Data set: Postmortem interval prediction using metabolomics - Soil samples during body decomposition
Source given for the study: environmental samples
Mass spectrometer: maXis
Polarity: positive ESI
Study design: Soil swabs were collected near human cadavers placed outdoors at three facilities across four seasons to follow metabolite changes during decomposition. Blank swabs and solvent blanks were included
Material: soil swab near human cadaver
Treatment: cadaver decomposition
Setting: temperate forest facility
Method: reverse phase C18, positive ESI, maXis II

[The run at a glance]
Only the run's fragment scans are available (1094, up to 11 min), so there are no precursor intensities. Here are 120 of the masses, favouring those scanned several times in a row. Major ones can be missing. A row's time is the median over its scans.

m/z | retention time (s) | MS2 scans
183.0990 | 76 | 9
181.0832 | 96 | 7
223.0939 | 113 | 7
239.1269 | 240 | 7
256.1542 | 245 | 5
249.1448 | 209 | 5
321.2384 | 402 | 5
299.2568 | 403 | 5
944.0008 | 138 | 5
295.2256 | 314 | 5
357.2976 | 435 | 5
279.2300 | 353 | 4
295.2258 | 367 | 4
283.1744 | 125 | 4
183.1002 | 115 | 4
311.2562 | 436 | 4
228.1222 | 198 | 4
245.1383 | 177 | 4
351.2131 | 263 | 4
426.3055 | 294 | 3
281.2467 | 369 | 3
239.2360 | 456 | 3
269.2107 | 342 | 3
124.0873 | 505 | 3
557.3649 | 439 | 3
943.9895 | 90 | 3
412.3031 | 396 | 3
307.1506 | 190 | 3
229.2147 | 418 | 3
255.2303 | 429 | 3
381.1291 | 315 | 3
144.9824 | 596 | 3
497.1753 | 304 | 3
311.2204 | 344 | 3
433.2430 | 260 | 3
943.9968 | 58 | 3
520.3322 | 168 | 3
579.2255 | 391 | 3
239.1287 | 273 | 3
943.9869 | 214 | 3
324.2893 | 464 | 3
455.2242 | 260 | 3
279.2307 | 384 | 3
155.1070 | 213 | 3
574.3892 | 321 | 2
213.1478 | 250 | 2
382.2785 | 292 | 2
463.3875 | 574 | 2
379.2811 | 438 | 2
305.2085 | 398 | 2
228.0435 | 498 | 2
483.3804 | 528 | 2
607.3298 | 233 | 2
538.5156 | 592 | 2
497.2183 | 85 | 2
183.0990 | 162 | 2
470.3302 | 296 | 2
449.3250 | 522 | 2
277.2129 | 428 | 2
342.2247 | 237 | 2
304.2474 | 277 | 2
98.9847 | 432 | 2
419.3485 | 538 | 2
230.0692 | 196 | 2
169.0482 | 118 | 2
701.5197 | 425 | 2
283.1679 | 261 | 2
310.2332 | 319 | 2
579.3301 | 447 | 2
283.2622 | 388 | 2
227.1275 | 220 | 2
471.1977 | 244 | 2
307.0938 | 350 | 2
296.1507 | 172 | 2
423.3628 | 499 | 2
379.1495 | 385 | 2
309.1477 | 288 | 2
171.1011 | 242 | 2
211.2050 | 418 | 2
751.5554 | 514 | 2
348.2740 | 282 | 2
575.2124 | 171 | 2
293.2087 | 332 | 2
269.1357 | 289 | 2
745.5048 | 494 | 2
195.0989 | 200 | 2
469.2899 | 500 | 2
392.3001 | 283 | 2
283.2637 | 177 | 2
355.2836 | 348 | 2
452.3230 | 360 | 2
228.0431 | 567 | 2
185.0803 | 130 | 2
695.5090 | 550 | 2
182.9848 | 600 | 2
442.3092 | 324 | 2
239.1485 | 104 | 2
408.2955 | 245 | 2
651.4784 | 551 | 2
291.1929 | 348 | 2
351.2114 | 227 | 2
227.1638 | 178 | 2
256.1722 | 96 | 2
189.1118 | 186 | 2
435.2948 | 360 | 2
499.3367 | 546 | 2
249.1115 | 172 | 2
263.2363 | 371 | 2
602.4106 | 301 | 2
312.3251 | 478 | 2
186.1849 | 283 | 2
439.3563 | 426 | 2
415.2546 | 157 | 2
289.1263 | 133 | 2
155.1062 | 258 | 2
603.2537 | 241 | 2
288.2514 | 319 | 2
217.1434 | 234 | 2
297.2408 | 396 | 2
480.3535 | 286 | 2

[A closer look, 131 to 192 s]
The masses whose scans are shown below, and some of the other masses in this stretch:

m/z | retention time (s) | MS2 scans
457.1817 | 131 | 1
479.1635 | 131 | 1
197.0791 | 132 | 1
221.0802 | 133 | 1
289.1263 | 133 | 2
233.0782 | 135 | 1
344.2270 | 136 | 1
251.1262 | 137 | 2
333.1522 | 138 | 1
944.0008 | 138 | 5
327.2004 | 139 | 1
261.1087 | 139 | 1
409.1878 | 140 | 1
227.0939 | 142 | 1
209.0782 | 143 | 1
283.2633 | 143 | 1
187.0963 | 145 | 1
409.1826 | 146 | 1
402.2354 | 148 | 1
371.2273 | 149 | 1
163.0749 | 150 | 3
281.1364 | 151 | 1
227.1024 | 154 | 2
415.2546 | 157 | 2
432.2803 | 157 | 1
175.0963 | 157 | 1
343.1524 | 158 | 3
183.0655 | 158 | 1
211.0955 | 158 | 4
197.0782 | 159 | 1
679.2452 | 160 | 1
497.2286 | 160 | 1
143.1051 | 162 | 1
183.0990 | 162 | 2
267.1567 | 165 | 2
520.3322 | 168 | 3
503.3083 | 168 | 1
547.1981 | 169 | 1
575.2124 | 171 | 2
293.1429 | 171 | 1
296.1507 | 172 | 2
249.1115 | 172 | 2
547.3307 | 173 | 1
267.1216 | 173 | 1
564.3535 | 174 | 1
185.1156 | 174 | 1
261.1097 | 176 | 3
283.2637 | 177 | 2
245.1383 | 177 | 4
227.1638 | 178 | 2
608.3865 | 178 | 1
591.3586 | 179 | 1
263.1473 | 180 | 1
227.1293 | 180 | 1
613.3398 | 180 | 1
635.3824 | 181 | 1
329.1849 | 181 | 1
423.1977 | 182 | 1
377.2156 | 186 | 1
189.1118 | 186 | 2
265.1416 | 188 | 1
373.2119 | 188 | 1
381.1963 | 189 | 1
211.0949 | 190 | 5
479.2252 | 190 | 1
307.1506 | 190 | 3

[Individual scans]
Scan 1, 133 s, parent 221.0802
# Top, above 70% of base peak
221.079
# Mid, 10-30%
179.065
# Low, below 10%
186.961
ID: Ion formula probably C10H14NaO4+. This ion alone may not settle the call.

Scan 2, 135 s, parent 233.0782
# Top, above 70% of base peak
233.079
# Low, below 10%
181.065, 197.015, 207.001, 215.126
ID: Ion formula probably C11H14NaO4+. This ion alone may not settle the call.

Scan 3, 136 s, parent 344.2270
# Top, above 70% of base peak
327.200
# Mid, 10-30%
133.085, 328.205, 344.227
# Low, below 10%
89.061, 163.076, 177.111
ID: Best structure, with high confidence: heptaethylene glycol, OCCOCCOCCOCCOCCOCCOCCO (C14H30O8, [M+NH4]+). (p = 0.95). Class: Organooxygen compounds.
Assigned peaks:
89.061 C4H9O2+ (*CCOCCO)
133.085 C6H13O3+ (*CCOCCOCCO)
163.076 C10H11O2+
177.111 C8H17O4+ (*CCOCCOCCOCCO)
327.200 C14H31O8+
344.227 precursor
Possible structures for C14H30O8 [M+NH4]+ (probability):
0.95 heptaethylene glycol, OCCOCCOCCOCCOCCOCCOCCO
0.05 not listed

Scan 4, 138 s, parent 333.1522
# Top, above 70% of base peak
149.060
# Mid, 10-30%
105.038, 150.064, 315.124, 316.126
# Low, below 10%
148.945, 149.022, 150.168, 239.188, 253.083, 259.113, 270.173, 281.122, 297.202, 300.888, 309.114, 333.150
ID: Ion formula probably C18H22NO5+. The selected precursor is its M+1 isotope peak. (p = 0.80)

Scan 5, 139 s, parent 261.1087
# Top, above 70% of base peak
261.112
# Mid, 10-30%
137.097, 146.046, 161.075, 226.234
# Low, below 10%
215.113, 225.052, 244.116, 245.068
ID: Ion formula probably C13H18NaO4+. This ion alone may not settle the call.

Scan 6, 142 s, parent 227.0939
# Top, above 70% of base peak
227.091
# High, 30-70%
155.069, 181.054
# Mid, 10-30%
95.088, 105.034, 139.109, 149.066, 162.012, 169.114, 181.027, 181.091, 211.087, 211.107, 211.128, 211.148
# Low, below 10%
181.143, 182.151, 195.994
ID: Mass differences fit CH2O2 to 181.091, C2H6O to 181.054.

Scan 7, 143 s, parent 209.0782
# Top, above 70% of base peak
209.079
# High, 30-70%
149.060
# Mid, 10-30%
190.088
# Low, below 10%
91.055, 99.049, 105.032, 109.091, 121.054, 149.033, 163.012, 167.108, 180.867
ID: Ion formula probably C11H13O4+. This scan alone may not settle the call.

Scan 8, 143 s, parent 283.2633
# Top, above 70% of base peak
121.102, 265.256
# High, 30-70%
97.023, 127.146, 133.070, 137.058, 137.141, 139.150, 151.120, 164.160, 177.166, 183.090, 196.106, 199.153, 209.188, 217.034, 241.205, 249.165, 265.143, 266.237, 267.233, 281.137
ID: Ion formula probably C18H35O2+. This scan alone may not settle the call. Much of the strong signal is not assigned to this ion.

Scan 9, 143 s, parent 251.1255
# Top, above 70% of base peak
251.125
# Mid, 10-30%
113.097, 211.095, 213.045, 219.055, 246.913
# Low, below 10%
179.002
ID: Ion formula probably C12H20NaO4+. This ion alone may not settle the call.

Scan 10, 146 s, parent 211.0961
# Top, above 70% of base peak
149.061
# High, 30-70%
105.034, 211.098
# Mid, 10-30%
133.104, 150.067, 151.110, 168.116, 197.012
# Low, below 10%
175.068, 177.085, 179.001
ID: [M+H]+ of C11H14O4, probably 2-(2-Hydroxyethoxy)ethyl benzoate, O=C(OCCOCCO)c1ccccc1. (p = 0.73). Class: Benzene and substituted derivatives.
Assigned peaks:
105.034 C7H5O+ benzoyl
149.061 C9H9O2+ (*CCOC(=O)c1ccccc1)
211.098 precursor
Possible structures for C11H14O4 [M+H]+ (probability):
0.73 2-(2-Hydroxyethoxy)ethyl benzoate, O=C(OCCOCCO)c1ccccc1
0.27 not listed

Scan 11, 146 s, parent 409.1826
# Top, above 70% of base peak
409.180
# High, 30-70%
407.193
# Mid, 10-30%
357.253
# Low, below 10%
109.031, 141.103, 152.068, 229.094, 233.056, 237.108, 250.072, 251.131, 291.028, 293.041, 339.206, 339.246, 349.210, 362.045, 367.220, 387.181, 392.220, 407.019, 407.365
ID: Ion formula probably C16H34KO9+. This ion alone may not settle the call.

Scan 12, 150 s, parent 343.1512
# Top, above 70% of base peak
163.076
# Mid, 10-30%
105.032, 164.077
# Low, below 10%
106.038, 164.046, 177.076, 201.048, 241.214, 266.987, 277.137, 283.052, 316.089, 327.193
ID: Tentatively Di(propylene glycol) dibenzoate, CC(COCC(C)OC(=O)c1ccccc1)OC(=O)c1ccccc1 (C20H22O5, [M+H]+). This scan alone may not settle the call. (p = 0.57).
Assigned peaks:
105.032 C7H5O+
163.076 C10H11O2+
Possible structures for C20H22O5 [M+H]+ (probability):
0.57 Di(propylene glycol) dibenzoate, CC(COCC(C)OC(=O)c1ccccc1)OC(=O)c1ccccc1
0.06 2-(2-benzoyloxypropoxy)propyl benzoate, CC(COC(=O)c1ccccc1)OCC(C)OC(=O)c1ccccc1
0.06 3-(3-benzoyloxypropoxy)propyl benzoate, O=C(OCCCOCCCOC(=O)c1ccccc1)c1ccccc1
0.31 not listed

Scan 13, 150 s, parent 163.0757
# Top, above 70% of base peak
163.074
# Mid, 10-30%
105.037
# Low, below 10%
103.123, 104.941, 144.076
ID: The ion is C10H11O2+. This scan alone may not settle the call.

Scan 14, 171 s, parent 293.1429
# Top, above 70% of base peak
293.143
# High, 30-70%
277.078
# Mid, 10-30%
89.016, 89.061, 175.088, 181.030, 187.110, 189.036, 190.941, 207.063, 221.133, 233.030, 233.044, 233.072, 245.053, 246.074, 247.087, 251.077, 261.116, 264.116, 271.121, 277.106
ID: Mass differences fit CH4O to 261.116. By mass alone: 89.061 C4H9O2+. Often a marker: 89.061 (polyethylene glycol unit); isomers are possible.

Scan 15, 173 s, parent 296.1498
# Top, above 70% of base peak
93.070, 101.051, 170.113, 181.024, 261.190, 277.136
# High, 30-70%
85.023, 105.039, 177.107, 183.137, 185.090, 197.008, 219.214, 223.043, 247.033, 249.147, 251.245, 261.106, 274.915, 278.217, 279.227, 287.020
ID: Mass differences fit C8H13NO5 to 93.070. By mass alone: 93.070 C7H9+.

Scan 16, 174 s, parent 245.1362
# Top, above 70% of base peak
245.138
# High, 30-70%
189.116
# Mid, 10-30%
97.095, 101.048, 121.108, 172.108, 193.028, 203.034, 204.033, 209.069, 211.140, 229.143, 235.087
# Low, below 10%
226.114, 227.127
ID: Ion formula probably C12H21O5+. This scan alone may not settle the call.

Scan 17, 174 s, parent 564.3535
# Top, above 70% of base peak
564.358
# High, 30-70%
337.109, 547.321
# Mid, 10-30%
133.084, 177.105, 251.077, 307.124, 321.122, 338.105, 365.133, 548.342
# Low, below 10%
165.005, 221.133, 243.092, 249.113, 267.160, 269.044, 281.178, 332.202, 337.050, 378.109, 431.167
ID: Ion formula probably C24H54NO13+. This scan alone may not settle the call.

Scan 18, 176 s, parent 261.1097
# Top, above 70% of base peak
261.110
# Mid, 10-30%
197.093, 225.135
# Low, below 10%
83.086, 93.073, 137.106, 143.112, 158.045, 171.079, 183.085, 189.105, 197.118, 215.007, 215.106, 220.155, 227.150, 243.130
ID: The ion is C13H18NaO4+. This ion alone may not settle the call.

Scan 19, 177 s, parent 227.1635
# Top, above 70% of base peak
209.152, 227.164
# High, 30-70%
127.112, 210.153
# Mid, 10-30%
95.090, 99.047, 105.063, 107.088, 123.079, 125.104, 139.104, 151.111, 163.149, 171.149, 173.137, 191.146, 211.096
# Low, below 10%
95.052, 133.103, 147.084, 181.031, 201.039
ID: Ion formula probably C13H23O3+.

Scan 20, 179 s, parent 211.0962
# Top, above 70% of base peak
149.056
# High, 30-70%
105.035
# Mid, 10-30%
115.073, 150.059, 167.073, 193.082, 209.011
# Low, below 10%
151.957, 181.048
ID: The ion is C11H15O4+. This scan alone may not settle the call. Much of the strong signal is not assigned to this ion.

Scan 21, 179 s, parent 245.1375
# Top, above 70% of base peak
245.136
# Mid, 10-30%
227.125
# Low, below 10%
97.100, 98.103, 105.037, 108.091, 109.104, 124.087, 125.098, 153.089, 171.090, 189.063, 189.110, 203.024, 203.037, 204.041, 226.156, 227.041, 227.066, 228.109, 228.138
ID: Ion formula probably C12H21O5+.

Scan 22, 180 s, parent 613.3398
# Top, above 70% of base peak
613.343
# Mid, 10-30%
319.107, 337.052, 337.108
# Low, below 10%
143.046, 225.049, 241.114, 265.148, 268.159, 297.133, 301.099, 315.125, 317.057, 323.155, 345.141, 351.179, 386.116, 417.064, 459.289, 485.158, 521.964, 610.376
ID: Ion formula probably C26H54NaO14+. This ion alone may not settle the call.

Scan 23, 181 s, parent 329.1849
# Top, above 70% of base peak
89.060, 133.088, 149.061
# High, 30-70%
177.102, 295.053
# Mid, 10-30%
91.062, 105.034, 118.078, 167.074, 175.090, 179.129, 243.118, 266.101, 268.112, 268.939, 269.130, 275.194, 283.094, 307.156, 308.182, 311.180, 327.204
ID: Ion formula probably C19H25N2O3+. (p = 0.60).
Assigned peaks:
105.034 C7H5O+
149.061 C9H9O2+
177.102 C10H13N2O+
269.130 C16H17N2O2+

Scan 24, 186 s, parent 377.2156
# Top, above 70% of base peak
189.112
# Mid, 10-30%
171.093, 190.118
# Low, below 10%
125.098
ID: The ion is C18H33O8+. (p = 1.00). Class: Fatty Acyls.
Assigned peaks:
125.098 C8H13O+
189.112 C9H17O4+

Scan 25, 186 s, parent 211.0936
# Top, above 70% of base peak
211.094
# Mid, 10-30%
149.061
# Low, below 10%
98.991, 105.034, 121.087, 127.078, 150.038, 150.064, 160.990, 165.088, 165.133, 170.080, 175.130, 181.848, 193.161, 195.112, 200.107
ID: [M+H]+ of C11H14O4, probably 2-(2-Hydroxyethoxy)ethyl benzoate, O=C(OCCOCCO)c1ccccc1. (p = 0.76). Class: Benzene and substituted derivatives. This scan alone may not settle the call.
Assigned peaks:
105.034 C7H5O+ benzoyl
149.061 C9H9O2+ (*CCOC(=O)c1ccccc1)
211.094 precursor
Possible structures for C11H14O4 [M+H]+ (probability):
0.76 2-(2-Hydroxyethoxy)ethyl benzoate, O=C(OCCOCCO)c1ccccc1
0.24 not listed

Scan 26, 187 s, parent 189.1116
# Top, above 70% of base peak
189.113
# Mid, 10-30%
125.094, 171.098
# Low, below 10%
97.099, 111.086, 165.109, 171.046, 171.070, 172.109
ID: The ion is C9H17O4+. This scan alone may not settle the call.

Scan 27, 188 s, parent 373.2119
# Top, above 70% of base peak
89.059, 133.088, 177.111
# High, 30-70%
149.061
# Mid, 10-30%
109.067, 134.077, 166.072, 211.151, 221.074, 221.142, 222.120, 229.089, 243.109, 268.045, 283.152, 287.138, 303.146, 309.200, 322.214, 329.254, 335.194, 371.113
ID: Mass differences fit CH2O2 + H2O to 309.200. By mass alone: 109.067 C7H9O+, 89.059 C4H9O2+. Often a marker: 89.059 (polyethylene glycol unit); isomers are possible.

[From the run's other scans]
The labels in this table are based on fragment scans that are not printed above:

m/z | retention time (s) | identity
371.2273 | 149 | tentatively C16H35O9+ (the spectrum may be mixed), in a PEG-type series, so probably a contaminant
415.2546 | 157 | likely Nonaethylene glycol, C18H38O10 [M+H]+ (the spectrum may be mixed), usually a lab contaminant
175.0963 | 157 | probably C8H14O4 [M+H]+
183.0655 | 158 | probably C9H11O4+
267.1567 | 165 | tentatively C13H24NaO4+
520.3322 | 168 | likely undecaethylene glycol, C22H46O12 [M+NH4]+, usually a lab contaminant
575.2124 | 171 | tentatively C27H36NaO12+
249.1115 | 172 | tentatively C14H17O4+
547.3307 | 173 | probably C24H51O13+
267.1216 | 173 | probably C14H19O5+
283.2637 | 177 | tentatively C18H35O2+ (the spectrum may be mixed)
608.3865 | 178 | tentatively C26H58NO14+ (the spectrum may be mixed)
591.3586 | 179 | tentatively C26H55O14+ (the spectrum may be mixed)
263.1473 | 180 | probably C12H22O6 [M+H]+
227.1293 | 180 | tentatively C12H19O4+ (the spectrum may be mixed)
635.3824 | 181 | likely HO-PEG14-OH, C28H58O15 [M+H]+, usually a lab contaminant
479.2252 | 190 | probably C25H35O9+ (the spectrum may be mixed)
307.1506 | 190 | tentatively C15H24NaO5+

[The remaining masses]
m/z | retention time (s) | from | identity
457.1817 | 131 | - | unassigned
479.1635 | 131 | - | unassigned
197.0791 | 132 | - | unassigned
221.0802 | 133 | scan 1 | tentatively C10H14NaO4+
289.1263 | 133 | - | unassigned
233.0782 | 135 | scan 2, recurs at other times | tentatively C11H14NaO4+ (perhaps background, or a peak's tail)
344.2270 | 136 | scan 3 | heptaethylene glycol, C14H30O8 [M+NH4]+, usually a lab contaminant
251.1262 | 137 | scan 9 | tentatively C12H20NaO4+
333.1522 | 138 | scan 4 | perhaps an isotope peak of C18H22NO5+
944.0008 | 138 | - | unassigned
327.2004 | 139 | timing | probably [M+H]+ of the molecule that gives 344.2270 (heptaethylene glycol), usually a lab contaminant
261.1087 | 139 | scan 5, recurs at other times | tentatively C13H18NaO4+ (perhaps background, or a peak's tail)
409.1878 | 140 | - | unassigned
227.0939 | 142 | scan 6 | unassigned
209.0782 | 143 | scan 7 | tentatively C11H13O4+
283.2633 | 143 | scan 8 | tentatively C18H35O2+ (the spectrum may be mixed)
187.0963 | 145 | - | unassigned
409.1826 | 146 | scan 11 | tentatively C16H34KO9+
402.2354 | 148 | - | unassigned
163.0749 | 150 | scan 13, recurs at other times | probably C10H11O2+ (perhaps background, or a peak's tail)
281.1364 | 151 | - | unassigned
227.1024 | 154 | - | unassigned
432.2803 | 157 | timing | probably [M+NH4]+ of the molecule that gives 415.2546 (likely Nonaethylene glycol), usually a lab contaminant
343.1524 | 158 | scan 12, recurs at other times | tentatively Di(propylene glycol) dibenzoate, C20H22O5 [M+H]+, usually a lab contaminant (perhaps background, or a peak's tail)
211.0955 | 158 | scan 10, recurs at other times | likely 2-(2-Hydroxyethoxy)ethyl benzoate, C11H14O4 [M+H]+, usually a lab contaminant (perhaps background, or a peak's tail)
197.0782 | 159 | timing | probably [M+Na]+ of the molecule that gives 175.0963 (C8H14O4)
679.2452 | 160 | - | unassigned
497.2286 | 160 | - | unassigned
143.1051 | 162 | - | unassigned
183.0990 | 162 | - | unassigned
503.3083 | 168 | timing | probably [M+H]+ of the molecule that gives 520.3322 (likely undecaethylene glycol), usually a lab contaminant
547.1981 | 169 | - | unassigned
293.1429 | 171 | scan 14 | unassigned
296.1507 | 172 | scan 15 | unassigned
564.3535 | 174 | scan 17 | tentatively C24H54NO13+
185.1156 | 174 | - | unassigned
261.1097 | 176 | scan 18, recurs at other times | probably C13H18NaO4+ (perhaps background, or a peak's tail)
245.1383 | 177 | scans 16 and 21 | tentatively C12H21O5+
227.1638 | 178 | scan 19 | tentatively C13H23O3+
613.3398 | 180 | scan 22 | tentatively C26H54NaO14+
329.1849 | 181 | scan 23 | tentatively C19H25N2O3+
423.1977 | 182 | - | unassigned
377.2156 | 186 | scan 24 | C18H33O8+
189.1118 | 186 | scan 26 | probably C9H17O4+
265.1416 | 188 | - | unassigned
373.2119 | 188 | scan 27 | unassigned
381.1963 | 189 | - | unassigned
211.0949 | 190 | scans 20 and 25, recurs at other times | likely 2-(2-Hydroxyethoxy)ethyl benzoate, C11H14O4 [M+H]+, usually a lab contaminant (perhaps background, or a peak's tail)

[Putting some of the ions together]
- At 136 s, 2 masses probably come from one molecule, heptaethylene glycol (C14H30O8), usually a lab contaminant: 344.2270 [M+NH4]+ and 327.2004 [M+H]+.
- At 157 s, 2 masses probably come from one molecule, likely Nonaethylene glycol (C18H38O10), usually a lab contaminant: 415.2546 [M+H]+ and 432.2803 [M+NH4]+.
- At 157 s, 2 masses probably come from one molecule, C8H14O4: 175.0963 [M+H]+ and 197.0782 [M+Na]+.
- At 168 s, 2 masses probably come from one molecule, likely undecaethylene glycol (C22H46O12), usually a lab contaminant: 520.3322 [M+NH4]+ and 503.3083 [M+H]+.